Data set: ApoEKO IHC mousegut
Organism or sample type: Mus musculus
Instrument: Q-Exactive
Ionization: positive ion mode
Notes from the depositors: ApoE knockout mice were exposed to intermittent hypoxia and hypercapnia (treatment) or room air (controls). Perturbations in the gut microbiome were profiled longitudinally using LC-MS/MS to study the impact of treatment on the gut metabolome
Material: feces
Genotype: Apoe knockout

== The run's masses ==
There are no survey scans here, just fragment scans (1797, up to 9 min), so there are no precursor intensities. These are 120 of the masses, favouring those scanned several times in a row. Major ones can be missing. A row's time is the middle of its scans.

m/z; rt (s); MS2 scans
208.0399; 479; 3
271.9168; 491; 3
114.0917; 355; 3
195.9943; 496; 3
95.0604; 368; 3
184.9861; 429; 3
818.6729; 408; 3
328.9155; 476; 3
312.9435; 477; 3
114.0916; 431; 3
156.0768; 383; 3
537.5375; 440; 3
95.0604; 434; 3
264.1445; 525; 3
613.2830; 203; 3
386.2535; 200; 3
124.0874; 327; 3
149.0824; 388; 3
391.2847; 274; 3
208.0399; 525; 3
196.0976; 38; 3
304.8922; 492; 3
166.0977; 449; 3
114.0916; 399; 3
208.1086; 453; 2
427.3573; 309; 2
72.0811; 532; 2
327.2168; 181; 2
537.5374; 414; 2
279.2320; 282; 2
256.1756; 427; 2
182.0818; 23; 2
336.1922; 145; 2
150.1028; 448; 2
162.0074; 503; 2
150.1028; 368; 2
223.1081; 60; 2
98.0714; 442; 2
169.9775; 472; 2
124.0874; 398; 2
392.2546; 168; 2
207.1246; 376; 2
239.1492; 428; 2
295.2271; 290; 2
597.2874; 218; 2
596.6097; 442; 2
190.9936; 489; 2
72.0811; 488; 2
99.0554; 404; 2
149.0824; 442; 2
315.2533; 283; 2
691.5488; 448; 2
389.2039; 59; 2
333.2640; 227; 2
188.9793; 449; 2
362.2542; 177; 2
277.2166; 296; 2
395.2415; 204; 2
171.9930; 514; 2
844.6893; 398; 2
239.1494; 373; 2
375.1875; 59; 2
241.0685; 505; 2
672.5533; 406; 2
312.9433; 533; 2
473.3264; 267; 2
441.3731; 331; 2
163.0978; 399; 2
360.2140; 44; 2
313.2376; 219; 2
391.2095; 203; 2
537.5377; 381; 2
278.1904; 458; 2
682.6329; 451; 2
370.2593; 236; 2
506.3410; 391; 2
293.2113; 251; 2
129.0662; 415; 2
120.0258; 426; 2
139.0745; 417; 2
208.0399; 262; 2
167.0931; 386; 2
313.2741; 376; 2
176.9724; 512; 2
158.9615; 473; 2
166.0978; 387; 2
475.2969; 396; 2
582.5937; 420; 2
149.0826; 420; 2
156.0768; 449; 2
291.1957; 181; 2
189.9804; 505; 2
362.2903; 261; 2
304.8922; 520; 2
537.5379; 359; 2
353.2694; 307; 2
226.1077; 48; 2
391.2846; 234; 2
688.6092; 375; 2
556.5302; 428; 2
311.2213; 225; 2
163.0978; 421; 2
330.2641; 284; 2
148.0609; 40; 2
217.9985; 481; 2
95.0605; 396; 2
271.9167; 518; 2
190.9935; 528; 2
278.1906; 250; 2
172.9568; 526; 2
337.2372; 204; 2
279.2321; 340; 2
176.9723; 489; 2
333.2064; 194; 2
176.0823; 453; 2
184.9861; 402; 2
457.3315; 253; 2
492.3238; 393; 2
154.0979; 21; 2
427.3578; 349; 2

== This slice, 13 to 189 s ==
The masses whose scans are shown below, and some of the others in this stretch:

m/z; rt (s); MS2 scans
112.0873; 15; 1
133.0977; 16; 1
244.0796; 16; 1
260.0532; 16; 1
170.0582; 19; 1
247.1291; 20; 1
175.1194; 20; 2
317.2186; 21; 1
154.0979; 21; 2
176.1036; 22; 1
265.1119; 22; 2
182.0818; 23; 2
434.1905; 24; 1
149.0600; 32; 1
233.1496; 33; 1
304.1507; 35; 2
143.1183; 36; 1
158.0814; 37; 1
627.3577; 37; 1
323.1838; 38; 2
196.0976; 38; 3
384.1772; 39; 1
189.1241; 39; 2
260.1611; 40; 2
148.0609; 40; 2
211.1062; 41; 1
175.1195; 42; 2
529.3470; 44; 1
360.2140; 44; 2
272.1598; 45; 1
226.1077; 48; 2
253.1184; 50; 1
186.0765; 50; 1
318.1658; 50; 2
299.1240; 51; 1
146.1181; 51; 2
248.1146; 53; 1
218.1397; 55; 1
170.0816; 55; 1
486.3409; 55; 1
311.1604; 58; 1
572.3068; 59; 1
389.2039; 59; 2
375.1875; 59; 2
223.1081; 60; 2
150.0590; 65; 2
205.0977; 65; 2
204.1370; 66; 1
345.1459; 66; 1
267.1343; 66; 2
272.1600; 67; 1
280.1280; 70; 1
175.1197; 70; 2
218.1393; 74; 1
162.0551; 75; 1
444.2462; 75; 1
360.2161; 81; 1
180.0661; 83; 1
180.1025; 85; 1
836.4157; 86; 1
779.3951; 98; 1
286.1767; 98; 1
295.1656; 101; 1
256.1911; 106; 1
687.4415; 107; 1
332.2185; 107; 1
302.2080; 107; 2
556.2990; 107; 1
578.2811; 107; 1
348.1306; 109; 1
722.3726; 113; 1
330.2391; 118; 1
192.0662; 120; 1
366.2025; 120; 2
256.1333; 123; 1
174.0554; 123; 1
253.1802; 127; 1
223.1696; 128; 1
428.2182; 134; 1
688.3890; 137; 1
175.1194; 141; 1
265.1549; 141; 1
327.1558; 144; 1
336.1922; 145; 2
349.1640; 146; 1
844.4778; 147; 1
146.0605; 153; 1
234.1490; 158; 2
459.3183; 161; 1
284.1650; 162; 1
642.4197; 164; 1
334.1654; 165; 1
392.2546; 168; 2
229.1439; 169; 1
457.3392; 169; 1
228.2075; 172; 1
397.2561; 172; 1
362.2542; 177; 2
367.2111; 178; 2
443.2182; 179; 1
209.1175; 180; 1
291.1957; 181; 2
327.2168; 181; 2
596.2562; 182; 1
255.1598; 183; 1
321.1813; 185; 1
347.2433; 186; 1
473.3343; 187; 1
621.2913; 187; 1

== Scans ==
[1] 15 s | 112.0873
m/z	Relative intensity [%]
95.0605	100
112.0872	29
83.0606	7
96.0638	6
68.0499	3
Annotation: Composition C5H10N3+; not identified further. (p = 1.00). Class: Organonitrogen compounds. Possibly formed in the source.
Peaks: 112.0872 C5H10N3+ precursor | 95.0605 C5H7N2+ (NH3 lost) | 83.0606 C4H7N2+ (CH3N lost)

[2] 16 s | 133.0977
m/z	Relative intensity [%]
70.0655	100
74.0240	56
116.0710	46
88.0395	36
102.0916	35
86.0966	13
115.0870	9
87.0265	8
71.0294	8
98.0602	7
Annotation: Formula C5H12N2O2 ([M+H]+), rings plus double bonds: 1. No structure assigned.
Peaks: 116.0710 C5H10NO2+ (NH3 lost) | 115.0870 C5H11N2O+ (H2O lost) | 98.0602 C5H8NO+ (H2O + NH3 lost) | 88.0395 C3H6NO2+ (C2H7N lost) | 74.0240 C2H4NO2+ (C3H9N lost) | 70.0655 C4H8N+ (CH5NO2 lost)

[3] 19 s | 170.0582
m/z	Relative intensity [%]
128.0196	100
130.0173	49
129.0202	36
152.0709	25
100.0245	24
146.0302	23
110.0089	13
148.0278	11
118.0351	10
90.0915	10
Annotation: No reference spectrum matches. No confident formula. Neutral losses: HPO3 to 90.0915. Fragments with one fitting formula: 90.0915 C4H12NO+.

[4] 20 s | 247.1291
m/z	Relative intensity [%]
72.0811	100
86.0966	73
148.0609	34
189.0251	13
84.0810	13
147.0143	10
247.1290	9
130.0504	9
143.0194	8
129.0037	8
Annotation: C10H19N2O5+; most likely C10H18N2O5 as [M+H]+. No structure assigned. (p = 0.97). Class: Carboxylic acids and derivatives.
Peaks: 247.1290 C10H19N2O5+ precursor | 148.0609 C5H10NO4+ (C5H9NO lost) | 130.0504 C5H8NO3+ | 86.0966 C5H12N+ | 84.0810 C5H10N+ | 72.0811 C4H10N+

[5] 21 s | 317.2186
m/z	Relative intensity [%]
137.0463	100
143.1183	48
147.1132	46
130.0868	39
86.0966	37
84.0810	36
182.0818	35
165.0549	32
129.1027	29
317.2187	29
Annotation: C14H29N4O4+; most likely C14H28N4O4 as [M+H]+. No structure assigned. (p = 1.00). Class: Polypeptides.
Peaks: 317.2187 C14H29N4O4+ precursor | 165.0549 C9H9O3+ | 147.1132 C6H15N2O2+ | 143.1183 C7H15N2O+ | 137.0463 C5H5N4O+ | 130.0868 C6H12NO2+ | 129.1027 C6H13N2O+ | 86.0966 C5H12N+ | 84.0810 C5H10N+
Candidates for C14H28N4O4 [M+H]+, with the chance of each: glycylisoleucyllysine, CCC(C)C(NC(=O)CN)C(=O)NC(CCCCN)C(=O)O: 0.06 | leucylglycyllysine, CC(C)CC(N)C(=O)NCC(=O)NC(CCCCN)C(=O)O: 0.03 | isoleucylglycyllysine, CCC(C)C(N)C(=O)NCC(=O)NC(CCCCN)C(=O)O: 0.03 | none of these: 0.88

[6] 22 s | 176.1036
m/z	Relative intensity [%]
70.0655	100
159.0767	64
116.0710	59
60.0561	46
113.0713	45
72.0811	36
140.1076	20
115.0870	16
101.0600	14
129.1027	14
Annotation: C6H14N3O3+; most likely C6H13N3O3 as [M+H]+. No structure assigned. (p = 0.95).
Peaks: 159.0767 C6H11N2O3+ (NH3 lost) | 116.0710 C5H10NO2+ (CH4N2O lost) | 115.0870 C5H11N2O+ (CH3NO2 lost) | 113.0713 C5H9N2O+ (CH5NO2 lost) | 101.0600 C5H9O2+ (CH5N3O lost) | 72.0811 C4H10N+ | 70.0655 C4H8N+
Candidates for C6H13N3O3 [M+H]+, with the chance of each: Citrulline, NC(=O)NCCCC(N)C(=O)O: 0.30 | 5-Guanidino-2-hydroxypentanoic acid, N=C(N)NCCCC(O)C(=O)O: 0.11 | none of these: 0.59

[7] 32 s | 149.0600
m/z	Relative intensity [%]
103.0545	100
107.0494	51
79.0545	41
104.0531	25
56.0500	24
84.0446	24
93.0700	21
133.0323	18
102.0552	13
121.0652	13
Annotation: C9H9O2+; most likely C9H8O2 as [M+H]+. No structure assigned. (p = 0.98).
Peaks: 121.0652 C8H9O+ (CO lost) | 107.0494 C7H7O+ (C2H2O lost) | 103.0545 C8H7+ (CH2O2 lost) | 93.0700 C7H9+ (C2O2 lost) | 79.0545 C6H7+ (C3H2O2 lost)

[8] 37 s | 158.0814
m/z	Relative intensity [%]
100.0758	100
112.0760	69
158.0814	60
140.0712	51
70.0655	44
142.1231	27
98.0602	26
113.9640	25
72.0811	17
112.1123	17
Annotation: C7H12NO3+; most likely C7H11NO3 as [M+H]+. No structure assigned. (p = 0.88).
Peaks: 158.0814 C7H12NO3+ precursor | 140.0712 C7H10NO2+ (H2O lost) | 112.0760 C6H10NO+ (CH2O2 lost) | 100.0758 C5H10NO+ (C2H2O2 lost) | 98.0602 C5H8NO+ (C2H4O2 lost) | 72.0811 C4H10N+ (C3H2O3 lost) | 70.0655 C4H8N+ (C3H4O3 lost)
Candidates for C7H11NO3 [M+H]+, with the chance of each: N-acetylproline, CC(=O)N1CCCC1C(=O)O: 0.19 | none of these: 0.81

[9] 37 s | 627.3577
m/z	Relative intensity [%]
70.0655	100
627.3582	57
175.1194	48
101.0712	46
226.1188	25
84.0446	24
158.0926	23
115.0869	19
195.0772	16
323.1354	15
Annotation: C26H47N10O8+; most likely C26H46N10O8 as [M+H]+. No structure assigned. (p = 0.99). Class: Polypeptides.
Peaks: 627.3582 C26H47N10O8+ precursor | 323.1354 C14H19N4O5+ | 226.1188 C10H16N3O3+ | 195.0772 C9H11N2O3+ | 175.1194 C6H15N4O2+ | 158.0926 C6H12N3O2+ | 115.0869 C5H11N2O+ | 101.0712 C4H9N2O+ | 84.0446 C4H6NO+ | 70.0655 C4H8N+

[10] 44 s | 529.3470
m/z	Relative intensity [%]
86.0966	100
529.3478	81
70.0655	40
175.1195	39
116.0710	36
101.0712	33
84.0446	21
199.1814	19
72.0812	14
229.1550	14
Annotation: Composition C23H45N8O6+; not identified further. (p = 0.97). Class: Polypeptides.
Peaks: 529.3478 C23H45N8O6+ precursor | 229.1550 C11H21N2O3+ | 199.1814 C11H23N2O+ | 175.1195 C6H15N4O2+ | 116.0710 C5H10NO2+ | 101.0712 C4H9N2O+ | 86.0966 C5H12N+ | 84.0446 C4H6NO+ | 72.0812 C4H10N+ | 70.0655 C4H8N+

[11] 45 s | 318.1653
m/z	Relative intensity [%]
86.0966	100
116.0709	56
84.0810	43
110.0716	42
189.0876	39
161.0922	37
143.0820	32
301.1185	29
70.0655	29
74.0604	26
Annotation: Best ion formula, uncertain: C13H24N3O6+. A better scan would help confirm this. (p = 0.62).
Peaks: 189.0876 C7H13N2O4+ | 161.0922 C6H13N2O3+ | 143.0820 C6H11N2O2+ | 116.0709 C5H10NO2+ | 110.0716 C5H8N3+ | 86.0966 C5H12N+ | 84.0810 C5H10N+ | 74.0604 C3H8NO+ | 70.0655 C4H8N+

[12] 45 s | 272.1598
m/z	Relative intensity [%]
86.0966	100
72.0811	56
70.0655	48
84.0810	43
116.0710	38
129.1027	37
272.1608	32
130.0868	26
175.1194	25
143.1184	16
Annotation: C12H22N3O4+; most likely C12H21N3O4 as [M+H]+. No structure assigned. (p = 0.73).
Peaks: 272.1608 C12H22N3O4+ precursor | 143.1184 C7H15N2O+ | 130.0868 C6H12NO2+ | 129.1027 C6H13N2O+ | 116.0710 C5H10NO2+ | 86.0966 C5H12N+ | 84.0810 C5H10N+ | 72.0811 C4H10N+ | 70.0655 C4H8N+
Candidates for C12H21N3O4 [M+H]+, with the chance of each: Gly-Val-Pro, CC(C)C(NC(=O)CN)C(=O)N1CCCC1C(=O)O: 0.08 | CCC(C)C(NC(N)=O)C(=O)N1CCCC1C(=O)O (in silico): 0.03 | none of these: 0.89

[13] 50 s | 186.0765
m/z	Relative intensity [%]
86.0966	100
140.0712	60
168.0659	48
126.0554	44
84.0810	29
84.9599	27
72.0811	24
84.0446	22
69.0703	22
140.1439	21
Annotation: C8H12NO4+; most likely C8H11NO4 as [M+H]+. No structure assigned. (p = 0.84).
Peaks: 168.0659 C8H10NO3+ (H2O lost) | 140.0712 C7H10NO2+ (CH2O2 lost) | 126.0554 C6H8NO2+ (C2H4O2 lost) | 86.0966 C5H12N+ (C3O4 lost) | 84.0810 C5H10N+ | 84.0446 C4H6NO+ | 72.0811 C4H10N+ | 69.0703 C5H9+

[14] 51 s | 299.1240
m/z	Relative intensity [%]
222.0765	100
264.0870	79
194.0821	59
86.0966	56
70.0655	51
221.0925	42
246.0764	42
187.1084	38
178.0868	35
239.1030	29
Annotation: Best ion formula, uncertain: C13H19N2O6+. (p = 0.74).
Peaks: 264.0870 C13H14NO5+ (H2O + NH3 lost) | 246.0764 C13H12NO4+ (2 H2O + NH3 lost) | 239.1030 C11H15N2O4+ (C2H4O2 lost) | 222.0765 C11H12NO4+ (C2H7NO2 lost) | 221.0925 C11H13N2O3+ (C2H6O3 lost) | 194.0821 C10H12NO3+ | 187.1084 C8H15N2O3+ | 178.0868 C10H12NO2+ | 86.0966 C5H12N+ | 70.0655 C4H8N+
Candidates for C13H15NO6 [M+NH4]+, with the chance of each: O=C(O)CCc1cc(O)c2n(c1=O)C(C(=O)O)CCC2: 0.16 | none of these: 0.84

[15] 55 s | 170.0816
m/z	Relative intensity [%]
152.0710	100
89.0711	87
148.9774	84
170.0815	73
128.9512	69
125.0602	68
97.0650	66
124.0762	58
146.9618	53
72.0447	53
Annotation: Composition C8H12NO3+; not identified further. (p = 0.99).
Peaks: 170.0815 C8H12NO3+ precursor | 152.0710 C8H10NO2+ (H2O lost) | 125.0602 C7H9O2+ (CH3NO lost) | 124.0762 C7H10NO+ (CH2O2 lost) | 97.0650 C6H9O+ (C2H3NO2 lost) | 72.0447 C3H6NO+ (C5H6O2 lost)

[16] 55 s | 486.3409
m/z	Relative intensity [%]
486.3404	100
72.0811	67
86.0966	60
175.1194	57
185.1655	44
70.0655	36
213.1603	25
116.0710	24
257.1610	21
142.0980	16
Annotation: C22H44N7O5+; most likely C22H43N7O5 as [M+H]+. No structure assigned. (p = 0.85). Class: Polypeptides.
Peaks: 486.3404 C22H44N7O5+ precursor | 257.1610 C11H21N4O3+ | 213.1603 C11H21N2O2+ | 185.1655 C10H21N2O+ | 175.1194 C6H15N4O2+ | 142.0980 C6H12N3O+ | 116.0710 C5H10NO2+ | 86.0966 C5H12N+ | 72.0811 C4H10N+ | 70.0655 C4H8N+

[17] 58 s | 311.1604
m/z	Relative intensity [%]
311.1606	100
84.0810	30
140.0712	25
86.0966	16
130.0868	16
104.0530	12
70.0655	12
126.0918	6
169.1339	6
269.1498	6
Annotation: Best ion formula, uncertain: C15H23N2O5+. (p = 0.72).
Peaks: 311.1606 C15H23N2O5+ precursor | 269.1498 C13H21N2O4+ (C2H2O lost) | 169.1339 C9H17N2O+ | 140.0712 C7H10NO2+ | 130.0868 C6H12NO2+ | 126.0918 C7H12NO+ | 86.0966 C5H12N+ | 84.0810 C5H10N+ | 70.0655 C4H8N+

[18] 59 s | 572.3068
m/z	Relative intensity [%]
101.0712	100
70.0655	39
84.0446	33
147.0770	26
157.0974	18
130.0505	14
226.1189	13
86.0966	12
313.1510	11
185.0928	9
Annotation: C24H42N7O9+; most likely C24H41N7O9 as [M+H]+. No structure assigned. (p = 0.96). Class: Polypeptides.
Peaks: 226.1189 C10H16N3O3+ | 185.0928 C8H13N2O3+ | 157.0974 C7H13N2O2+ | 147.0770 C5H11N2O3+ | 130.0505 C5H8NO3+ | 101.0712 C4H9N2O+ | 86.0966 C5H12N+ | 84.0446 C4H6NO+ | 70.0655 C4H8N+

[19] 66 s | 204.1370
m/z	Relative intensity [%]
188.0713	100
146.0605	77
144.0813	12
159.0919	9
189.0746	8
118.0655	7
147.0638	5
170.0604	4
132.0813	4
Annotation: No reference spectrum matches. No confident formula. Fragments with one fitting formula: 159.0919 C10H11N2+, 144.0813 C10H10N+, 118.0655 C8H8N+.

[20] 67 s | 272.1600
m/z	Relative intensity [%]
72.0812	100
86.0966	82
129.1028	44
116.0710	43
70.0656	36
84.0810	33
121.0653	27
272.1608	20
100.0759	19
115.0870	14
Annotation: C12H22N3O4+; most likely C12H21N3O4 as [M+H]+. No structure assigned. (p = 0.73).
Peaks: 272.1608 C12H22N3O4+ precursor | 129.1028 C6H13N2O+ | 121.0653 C8H9O+ | 116.0710 C5H10NO2+ | 115.0870 C5H11N2O+ | 100.0759 C5H10NO+ | 86.0966 C5H12N+ | 84.0810 C5H10N+ | 72.0812 C4H10N+ | 70.0656 C4H8N+
Candidates for C12H21N3O4 [M+H]+, with the chance of each: Gly-Val-Pro, CC(C)C(NC(=O)CN)C(=O)N1CCCC1C(=O)O: 0.08 | CCC(C)C(NC(N)=O)C(=O)N1CCCC1C(=O)O (in silico): 0.03 | none of these: 0.89

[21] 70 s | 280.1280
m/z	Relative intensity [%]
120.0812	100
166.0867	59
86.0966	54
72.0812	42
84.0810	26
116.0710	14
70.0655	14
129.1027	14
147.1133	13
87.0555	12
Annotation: C13H18N3O4+; most likely C13H17N3O4 as [M+H]+. No structure assigned. (p = 0.96). Class: Carboxylic acids and derivatives.
Peaks: 166.0867 C9H12NO2+ | 129.1027 C6H13N2O+ | 120.0812 C8H10N+ | 116.0710 C5H10NO2+ | 87.0555 C3H7N2O+ | 86.0966 C5H12N+ | 84.0810 C5H10N+ | 72.0812 C4H10N+ | 70.0655 C4H8N+
Candidates for C13H17N3O4 [M+H]+, with the chance of each: Gly-Gly-Phe, NCC(=O)NCC(=O)NC(Cc1ccccc1)C(=O)O: 0.24 | none of these: 0.76

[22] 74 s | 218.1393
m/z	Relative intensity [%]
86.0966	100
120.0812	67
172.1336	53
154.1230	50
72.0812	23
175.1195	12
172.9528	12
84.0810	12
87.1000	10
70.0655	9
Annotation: Composition C10H20NO4+; not identified further. (p = 1.00). Class: Carboxylic acids and derivatives.
Peaks: 172.1336 C9H18NO2+ (CH2O2 lost) | 154.1230 C9H16NO+ (CH2O2 + H2O lost) | 120.0812 C8H10N+ | 86.0966 C5H12N+ | 84.0810 C5H10N+ | 72.0812 C4H10N+ | 70.0655 C4H8N+

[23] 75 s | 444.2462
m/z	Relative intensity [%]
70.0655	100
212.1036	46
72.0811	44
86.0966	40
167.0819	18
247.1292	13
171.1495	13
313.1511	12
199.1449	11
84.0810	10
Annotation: C19H34N5O7+; most likely C19H33N5O7 as [M+H]+. No structure assigned. (p = 0.99).
Peaks: 313.1511 C13H21N4O5+ | 247.1292 C10H19N2O5+ | 212.1036 C9H14N3O3+ | 199.1449 C10H19N2O2+ | 171.1495 C9H19N2O+ | 167.0819 C8H11N2O2+ | 86.0966 C5H12N+ | 84.0810 C5H10N+ | 72.0811 C4H10N+ | 70.0655 C4H8N+

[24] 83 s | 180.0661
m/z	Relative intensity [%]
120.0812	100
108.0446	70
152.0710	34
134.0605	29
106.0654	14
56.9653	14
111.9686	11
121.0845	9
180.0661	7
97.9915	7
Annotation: Composition C9H10NO3+; not identified further. (p = 0.99).
Peaks: 180.0661 C9H10NO3+ precursor | 152.0710 C8H10NO2+ (CO lost) | 134.0605 C8H8NO+ (CH2O2 lost) | 108.0446 C6H6NO+ (C3H4O2 lost) | 106.0654 C7H8N+ (C2H2O3 lost)
Candidates, with the chance of each: 2-[2-formyl-5-(hydroxymethyl)pyrrol-1-yl]propanoic acid, CC(C(=O)O)n1c(C=O)ccc1CO as [M+H-H2O]+ (in silico): 0.12 | CC1C(=O)OCc2ccc(C=O)n21 as [M+H]+: 0.08 | none of these: 0.80

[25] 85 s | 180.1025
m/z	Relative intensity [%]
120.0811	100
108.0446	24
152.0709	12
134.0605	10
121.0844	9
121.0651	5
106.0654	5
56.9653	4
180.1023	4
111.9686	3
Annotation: C10H14NO2+; most likely C10H13NO2 as [M+H]+. No structure assigned. (p = 0.95).
Peaks: 180.1023 C10H14NO2+ precursor | 152.0709 C8H10NO2+ (C2H4 lost) | 134.0605 C8H8NO+ (C2H6O lost) | 121.0651 C8H9O+ (C2H5NO lost) | 120.0811 C8H10N+ (C2H4O2 lost) | 108.0446 C6H6NO+ (C4H8O lost) | 106.0654 C7H8N+ (C3H6O2 lost)
Candidates for C10H13NO2 [M+H]+, with the chance of each: N-[4-(2-hydroxyethyl)phenyl]acetamide, CC(=O)Nc1ccc(CCO)cc1: 0.06 | Methyl l-phenylalaninate, COC(=O)C(N)Cc1ccccc1: 0.04 | none of these: 0.90

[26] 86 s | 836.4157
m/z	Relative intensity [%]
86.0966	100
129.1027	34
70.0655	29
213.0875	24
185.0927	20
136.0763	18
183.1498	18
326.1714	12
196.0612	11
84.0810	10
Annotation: C37H58N9O13+; most likely C37H57N9O13 as [M+H]+. No structure assigned. (p = 0.92). Class: Polypeptides.
Peaks: 326.1714 C15H24N3O5+ | 213.0875 C9H13N2O4+ | 196.0612 C9H10NO4+ | 185.0927 C8H13N2O3+ | 183.1498 C10H19N2O+ | 136.0763 C8H10NO+ | 129.1027 C6H13N2O+ | 86.0966 C5H12N+ | 84.0810 C5H10N+ | 70.0655 C4H8N+
Candidates for C37H57N9O13 [M+H]+, with the chance of each: CCC(C)C(NC(=O)C1CCCN1C(=O)C(N)CC(=O)O)C(=O)NC(Cc1ccc(O)cc1)C(=O)NC(CO)C(=O)NC(CC(N)=O)C(=O)NC(CCCCN)C(=O)O (in silico): 0.10 | none of these: 0.90

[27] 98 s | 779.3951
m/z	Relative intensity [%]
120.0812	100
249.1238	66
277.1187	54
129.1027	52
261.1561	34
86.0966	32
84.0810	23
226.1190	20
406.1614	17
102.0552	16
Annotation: Composition C35H55N8O12+; not identified further. (p = 0.97). Class: Carboxylic acids and derivatives.
Peaks: 277.1187 C14H17N2O4+ | 261.1561 C10H21N4O4+ | 249.1238 C13H17N2O3+ | 226.1190 C10H16N3O3+ | 129.1027 C6H13N2O+ | 120.0812 C8H10N+ | 102.0552 C4H8NO2+ | 86.0966 C5H12N+ | 84.0810 C5H10N+

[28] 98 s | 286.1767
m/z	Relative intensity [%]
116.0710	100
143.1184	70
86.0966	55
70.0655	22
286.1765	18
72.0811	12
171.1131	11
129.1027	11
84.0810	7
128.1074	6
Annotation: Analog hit: Leucylproline | CC(C)CC(N)C(=O)N1CCCC1C(=O)O | [M+H]+ | delta +57.0215 | +C2H3NO. Formula C13H23N3O4, [M+H]+. Treat the relationship as a lead only.
Peaks: 286.1765 C13H24N3O4+ precursor | 143.1184 C7H15N2O+ | 129.1027 C6H13N2O+ | 116.0710 C5H10NO2+ | 86.0966 C5H12N+ | 84.0810 C5H10N+ | 72.0811 C4H10N+ | 70.0655 C4H8N+

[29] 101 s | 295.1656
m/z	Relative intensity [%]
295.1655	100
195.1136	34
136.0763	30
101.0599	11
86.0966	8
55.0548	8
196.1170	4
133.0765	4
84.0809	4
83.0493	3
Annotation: Composition C15H23N2O4+; not identified further. (p = 1.00).
Peaks: 295.1655 C15H23N2O4+ precursor | 195.1136 C10H15N2O2+ | 136.0763 C8H10NO+ | 133.0765 C8H9N2+ | 101.0599 C5H9O2+ | 86.0966 C5H12N+ | 84.0809 C5H10N+ | 83.0493 C5H7O+ | 55.0548 C4H7+

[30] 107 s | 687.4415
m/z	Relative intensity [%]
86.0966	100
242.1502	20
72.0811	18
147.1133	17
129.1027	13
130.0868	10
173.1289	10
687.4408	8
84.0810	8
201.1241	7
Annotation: C31H59N8O9+; most likely C31H58N8O9 as [M+H]+. No structure assigned. (p = 0.92). Class: Carboxylic acids and derivatives.
Peaks: 687.4408 C31H59N8O9+ precursor | 242.1502 C11H20N3O3+ | 201.1241 C9H17N2O3+ | 173.1289 C8H17N2O2+ | 147.1133 C6H15N2O2+ | 130.0868 C6H12NO2+ | 129.1027 C6H13N2O+ | 86.0966 C5H12N+ | 84.0810 C5H10N+ | 72.0811 C4H10N+
Candidates for C31H58N8O9 [M+H]+, with the chance of each: CCC(C)C(N)C(=O)NC(CCC(N)=O)C(=O)NC(C(=O)NC(C(=O)NC(C(=O)NC(CCCCN)C(=O)O)C(C)C)C(C)O)C(C)C (in silico): 0.10 | none of these: 0.90

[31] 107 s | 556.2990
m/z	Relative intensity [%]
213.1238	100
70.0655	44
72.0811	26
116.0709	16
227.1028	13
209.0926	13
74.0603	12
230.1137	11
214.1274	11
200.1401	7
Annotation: C25H42N5O9+; most likely C25H41N5O9 as [M+H]+. No structure assigned. (p = 0.98). Class: Polypeptides.
Peaks: 230.1137 C9H16N3O4+ | 227.1028 C10H15N2O4+ | 213.1238 C10H17N2O3+ | 209.0926 C10H13N2O3+ | 200.1401 C9H18N3O2+ | 116.0709 C5H10NO2+ | 74.0603 C3H8NO+ | 72.0811 C4H10N+ | 70.0655 C4H8N+
Candidates for C25H41N5O9 [M+H]+, with the chance of each: CC(=O)NC(C(=O)NC(C(=O)NC(C(=O)N1CCCC1C(=O)N1CCCC1C(=O)O)C(C)C)C(C)O)C(C)O (in silico): 0.20 | none of these: 0.80

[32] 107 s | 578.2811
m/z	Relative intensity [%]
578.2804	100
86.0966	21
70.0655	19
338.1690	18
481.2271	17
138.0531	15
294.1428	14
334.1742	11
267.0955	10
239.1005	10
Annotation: Elutes with scan 31, and the two masses fit one molecule, C25H41N5O9, as [M+H]+ there and [M+Na]+ here. That would make the ion C25H41N5NaO9+.
Peaks: 578.2804 C25H41N5NaO9+ precursor | 481.2271 C20H34N4NaO8+ (C5H7NO lost) | 294.1428 C12H21N3NaO4+ | 267.0955 C10H16N2NaO5+ | 239.1005 C9H16N2NaO4+ | 138.0531 C5H9NNaO2+ | 86.0966 C5H12N+ | 70.0655 C4H8N+

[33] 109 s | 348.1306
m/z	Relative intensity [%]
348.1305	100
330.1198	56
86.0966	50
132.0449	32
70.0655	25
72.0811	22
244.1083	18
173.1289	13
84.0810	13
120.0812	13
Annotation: Formula only (level 4): ion C15H18N5O5+; adduct uncertain.
Peaks: 348.1305 C15H18N5O5+ precursor | 330.1198 C15H16N5O4+ (H2O lost) | 244.1083 C13H14N3O2+ | 132.0449 C8H6NO+ | 120.0812 C8H10N+ | 86.0966 C5H12N+ | 84.0810 C5H10N+ | 72.0811 C4H10N+ | 70.0655 C4H8N+

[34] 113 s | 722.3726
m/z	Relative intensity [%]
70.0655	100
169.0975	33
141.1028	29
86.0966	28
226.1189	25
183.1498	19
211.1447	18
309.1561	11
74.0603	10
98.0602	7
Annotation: Composition C33H52N7O11+; not identified further. (p = 0.93). Class: Polypeptides.
Peaks: 226.1189 C10H16N3O3+ | 211.1447 C11H19N2O2+ | 183.1498 C10H19N2O+ | 169.0975 C8H13N2O2+ | 141.1028 C7H13N2O+ | 98.0602 C5H8NO+ | 86.0966 C5H12N+ | 74.0603 C3H8NO+ | 70.0655 C4H8N+

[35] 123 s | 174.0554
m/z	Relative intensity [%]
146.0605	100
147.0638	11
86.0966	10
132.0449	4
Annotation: C10H8NO2+; most likely C10H7NO2 as [M+H]+. No structure assigned. (p = 0.94).
Peaks: 146.0605 C9H8NO+ (CO lost)
Candidates for C10H7NO2 [M+H]+, with the chance of each: 2-quinolinecarboxylic acid, O=C(O)c1ccc2ccccc2n1: 0.34 | none of these: 0.66

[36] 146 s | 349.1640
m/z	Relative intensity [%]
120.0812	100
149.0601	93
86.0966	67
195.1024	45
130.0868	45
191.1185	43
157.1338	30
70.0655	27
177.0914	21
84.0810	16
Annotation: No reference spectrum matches. No confident formula. Fragments with one fitting formula: 157.1338 C8H17N2O+, 130.0868 C6H12NO2+, 120.0812 C8H10N+, 86.0966 C5H12N+, 84.0810 C5H10N+, 70.0655 C4H8N+. Possible markers: 120.0812 (phenylalanine immonium), 86.0966 (leucine or isoleucine immonium), 84.0810 (lysine or pipecolate immonium).

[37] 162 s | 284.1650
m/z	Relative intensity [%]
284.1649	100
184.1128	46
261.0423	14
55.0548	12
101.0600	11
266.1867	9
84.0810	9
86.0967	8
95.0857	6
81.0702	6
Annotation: Best ion formula, uncertain: C18H22NO2+. (p = 0.55).
Peaks: 284.1649 C18H22NO2+ precursor | 184.1128 C13H14N+ | 101.0600 C5H9O2+ | 95.0857 C7H11+ | 86.0967 C5H12N+ | 84.0810 C5H10N+ | 81.0702 C6H9+ | 55.0548 C4H7+

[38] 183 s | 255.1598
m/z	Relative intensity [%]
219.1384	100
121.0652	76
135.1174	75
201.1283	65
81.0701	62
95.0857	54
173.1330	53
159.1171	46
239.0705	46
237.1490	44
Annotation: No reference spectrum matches. No confident formula. Neutral losses: H2O to 237.1490, 2 H2O to 219.1384, 3 H2O to 201.1283. Fragments with one fitting formula: 135.1174 C10H15+, 121.0652 C8H9O+, 95.0857 C7H11+, 81.0701 C6H9+.

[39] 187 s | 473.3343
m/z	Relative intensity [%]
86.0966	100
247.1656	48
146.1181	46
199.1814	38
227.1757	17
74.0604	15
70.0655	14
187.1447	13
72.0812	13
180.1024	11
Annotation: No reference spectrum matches. Candidate ion formulas, none certain: C23H45N4O6+, score 0.20. Fragments with one fitting formula: 146.1181 C7H16NO2+, 86.0966 C5H12N+, 74.0604 C3H8NO+, 72.0812 C4H10N+, 70.0655 C4H8N+. Possible markers: 86.0966 (leucine or isoleucine immonium).

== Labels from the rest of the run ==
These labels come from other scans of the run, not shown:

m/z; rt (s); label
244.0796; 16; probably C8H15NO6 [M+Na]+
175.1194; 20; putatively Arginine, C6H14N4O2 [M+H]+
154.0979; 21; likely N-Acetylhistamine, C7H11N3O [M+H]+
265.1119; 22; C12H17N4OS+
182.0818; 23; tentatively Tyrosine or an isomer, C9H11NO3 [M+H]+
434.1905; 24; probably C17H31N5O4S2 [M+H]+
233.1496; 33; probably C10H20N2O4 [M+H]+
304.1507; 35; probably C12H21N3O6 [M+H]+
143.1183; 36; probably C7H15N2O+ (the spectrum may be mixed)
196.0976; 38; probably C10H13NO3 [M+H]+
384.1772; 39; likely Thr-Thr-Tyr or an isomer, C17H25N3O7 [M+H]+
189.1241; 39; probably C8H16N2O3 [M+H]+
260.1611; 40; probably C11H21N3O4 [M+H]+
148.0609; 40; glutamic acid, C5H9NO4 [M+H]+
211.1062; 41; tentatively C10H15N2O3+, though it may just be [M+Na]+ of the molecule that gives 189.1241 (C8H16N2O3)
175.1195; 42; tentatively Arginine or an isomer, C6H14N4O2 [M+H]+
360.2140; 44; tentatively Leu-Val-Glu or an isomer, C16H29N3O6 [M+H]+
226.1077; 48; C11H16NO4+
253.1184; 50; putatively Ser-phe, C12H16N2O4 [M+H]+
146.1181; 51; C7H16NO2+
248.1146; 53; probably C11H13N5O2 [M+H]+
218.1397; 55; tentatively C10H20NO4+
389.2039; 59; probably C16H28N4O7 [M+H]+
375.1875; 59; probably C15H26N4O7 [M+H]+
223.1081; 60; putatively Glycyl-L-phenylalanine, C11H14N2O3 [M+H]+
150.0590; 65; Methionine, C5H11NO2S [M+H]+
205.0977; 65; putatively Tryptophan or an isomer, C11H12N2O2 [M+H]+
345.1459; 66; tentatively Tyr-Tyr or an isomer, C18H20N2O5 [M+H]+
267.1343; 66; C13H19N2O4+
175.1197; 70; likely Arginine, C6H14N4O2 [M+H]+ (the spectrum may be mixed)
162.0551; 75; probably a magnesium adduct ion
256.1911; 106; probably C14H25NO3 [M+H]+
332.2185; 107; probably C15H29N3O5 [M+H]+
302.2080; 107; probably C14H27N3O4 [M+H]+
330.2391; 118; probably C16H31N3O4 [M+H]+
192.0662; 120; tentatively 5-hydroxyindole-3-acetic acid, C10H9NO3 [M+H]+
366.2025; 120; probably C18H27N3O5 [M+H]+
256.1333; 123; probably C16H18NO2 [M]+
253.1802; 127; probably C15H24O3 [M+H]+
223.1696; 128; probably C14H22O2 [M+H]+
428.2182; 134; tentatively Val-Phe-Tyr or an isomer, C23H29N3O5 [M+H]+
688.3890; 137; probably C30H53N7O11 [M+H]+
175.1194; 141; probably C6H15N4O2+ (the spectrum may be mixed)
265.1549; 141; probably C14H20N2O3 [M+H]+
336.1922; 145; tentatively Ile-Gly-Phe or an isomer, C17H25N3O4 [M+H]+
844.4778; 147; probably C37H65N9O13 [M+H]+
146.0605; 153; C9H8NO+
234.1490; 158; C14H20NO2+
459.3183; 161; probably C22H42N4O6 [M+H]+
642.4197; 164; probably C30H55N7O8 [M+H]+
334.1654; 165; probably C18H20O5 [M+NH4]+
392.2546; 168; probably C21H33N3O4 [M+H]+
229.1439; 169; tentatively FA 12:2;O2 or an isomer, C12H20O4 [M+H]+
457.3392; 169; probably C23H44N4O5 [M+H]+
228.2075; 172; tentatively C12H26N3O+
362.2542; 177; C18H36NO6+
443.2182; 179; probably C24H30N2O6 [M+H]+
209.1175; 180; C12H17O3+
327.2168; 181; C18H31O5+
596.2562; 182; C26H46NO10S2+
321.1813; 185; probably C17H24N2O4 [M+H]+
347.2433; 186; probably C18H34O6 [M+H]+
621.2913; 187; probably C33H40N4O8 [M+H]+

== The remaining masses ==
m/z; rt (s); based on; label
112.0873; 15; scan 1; C5H10N3+
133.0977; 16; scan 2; probably C5H12N2O2 [M+H]+
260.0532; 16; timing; probably [M+K]+ of the molecule that gives 244.0796 (C8H15NO6)
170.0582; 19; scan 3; unknown
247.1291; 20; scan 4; probably C10H18N2O5 [M+H]+
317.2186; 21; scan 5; probably C14H28N4O4 [M+H]+
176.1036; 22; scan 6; probably C6H13N3O3 [M+H]+
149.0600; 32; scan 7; probably C9H8O2 [M+H]+
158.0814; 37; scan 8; probably C7H11NO3 [M+H]+
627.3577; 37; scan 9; probably C26H46N10O8 [M+H]+
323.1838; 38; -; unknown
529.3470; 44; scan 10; C23H45N8O6+
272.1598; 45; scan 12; probably C12H21N3O4 [M+H]+
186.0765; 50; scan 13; probably C8H11NO4 [M+H]+
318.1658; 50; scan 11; tentatively C13H24N3O6+
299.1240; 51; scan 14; tentatively C13H19N2O6+
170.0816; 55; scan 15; C8H12NO3+
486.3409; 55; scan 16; probably C22H43N7O5 [M+H]+
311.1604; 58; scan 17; tentatively C15H23N2O5+
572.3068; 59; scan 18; probably C24H41N7O9 [M+H]+
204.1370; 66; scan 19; unknown
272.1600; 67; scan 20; probably C12H21N3O4 [M+H]+
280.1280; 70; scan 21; probably C13H17N3O4 [M+H]+
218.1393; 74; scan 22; C10H20NO4+
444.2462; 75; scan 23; probably C19H33N5O7 [M+H]+
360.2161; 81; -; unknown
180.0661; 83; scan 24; C9H10NO3+
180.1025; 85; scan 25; probably C10H13NO2 [M+H]+
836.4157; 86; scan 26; probably C37H57N9O13 [M+H]+
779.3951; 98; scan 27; C35H55N8O12+
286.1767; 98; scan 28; probably C13H23N3O4 [M+H]+
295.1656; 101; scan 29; C15H23N2O4+
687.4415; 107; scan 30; probably C31H58N8O9 [M+H]+
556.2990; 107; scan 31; probably C25H41N5O9 [M+H]+
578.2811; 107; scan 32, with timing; probably [M+Na]+ of the molecule that gives 556.2990 (C25H41N5O9)
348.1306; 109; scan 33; C15H18N5O5+
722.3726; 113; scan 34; C33H52N7O11+
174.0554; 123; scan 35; probably C10H7NO2 [M+H]+
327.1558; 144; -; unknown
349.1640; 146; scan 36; unknown
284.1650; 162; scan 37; tentatively C18H22NO2+
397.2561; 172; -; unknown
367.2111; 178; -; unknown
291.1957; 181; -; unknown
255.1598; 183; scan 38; unknown
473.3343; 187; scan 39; unknown

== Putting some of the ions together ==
- At 16 s, 2 masses probably come from one molecule, C8H15NO6: 244.0796 [M+Na]+ and 260.0532 [M+K]+.
- At 107 s, 2 masses probably come from one molecule, C25H41N5O9: 556.2990 [M+H]+ and 578.2811 [M+Na]+.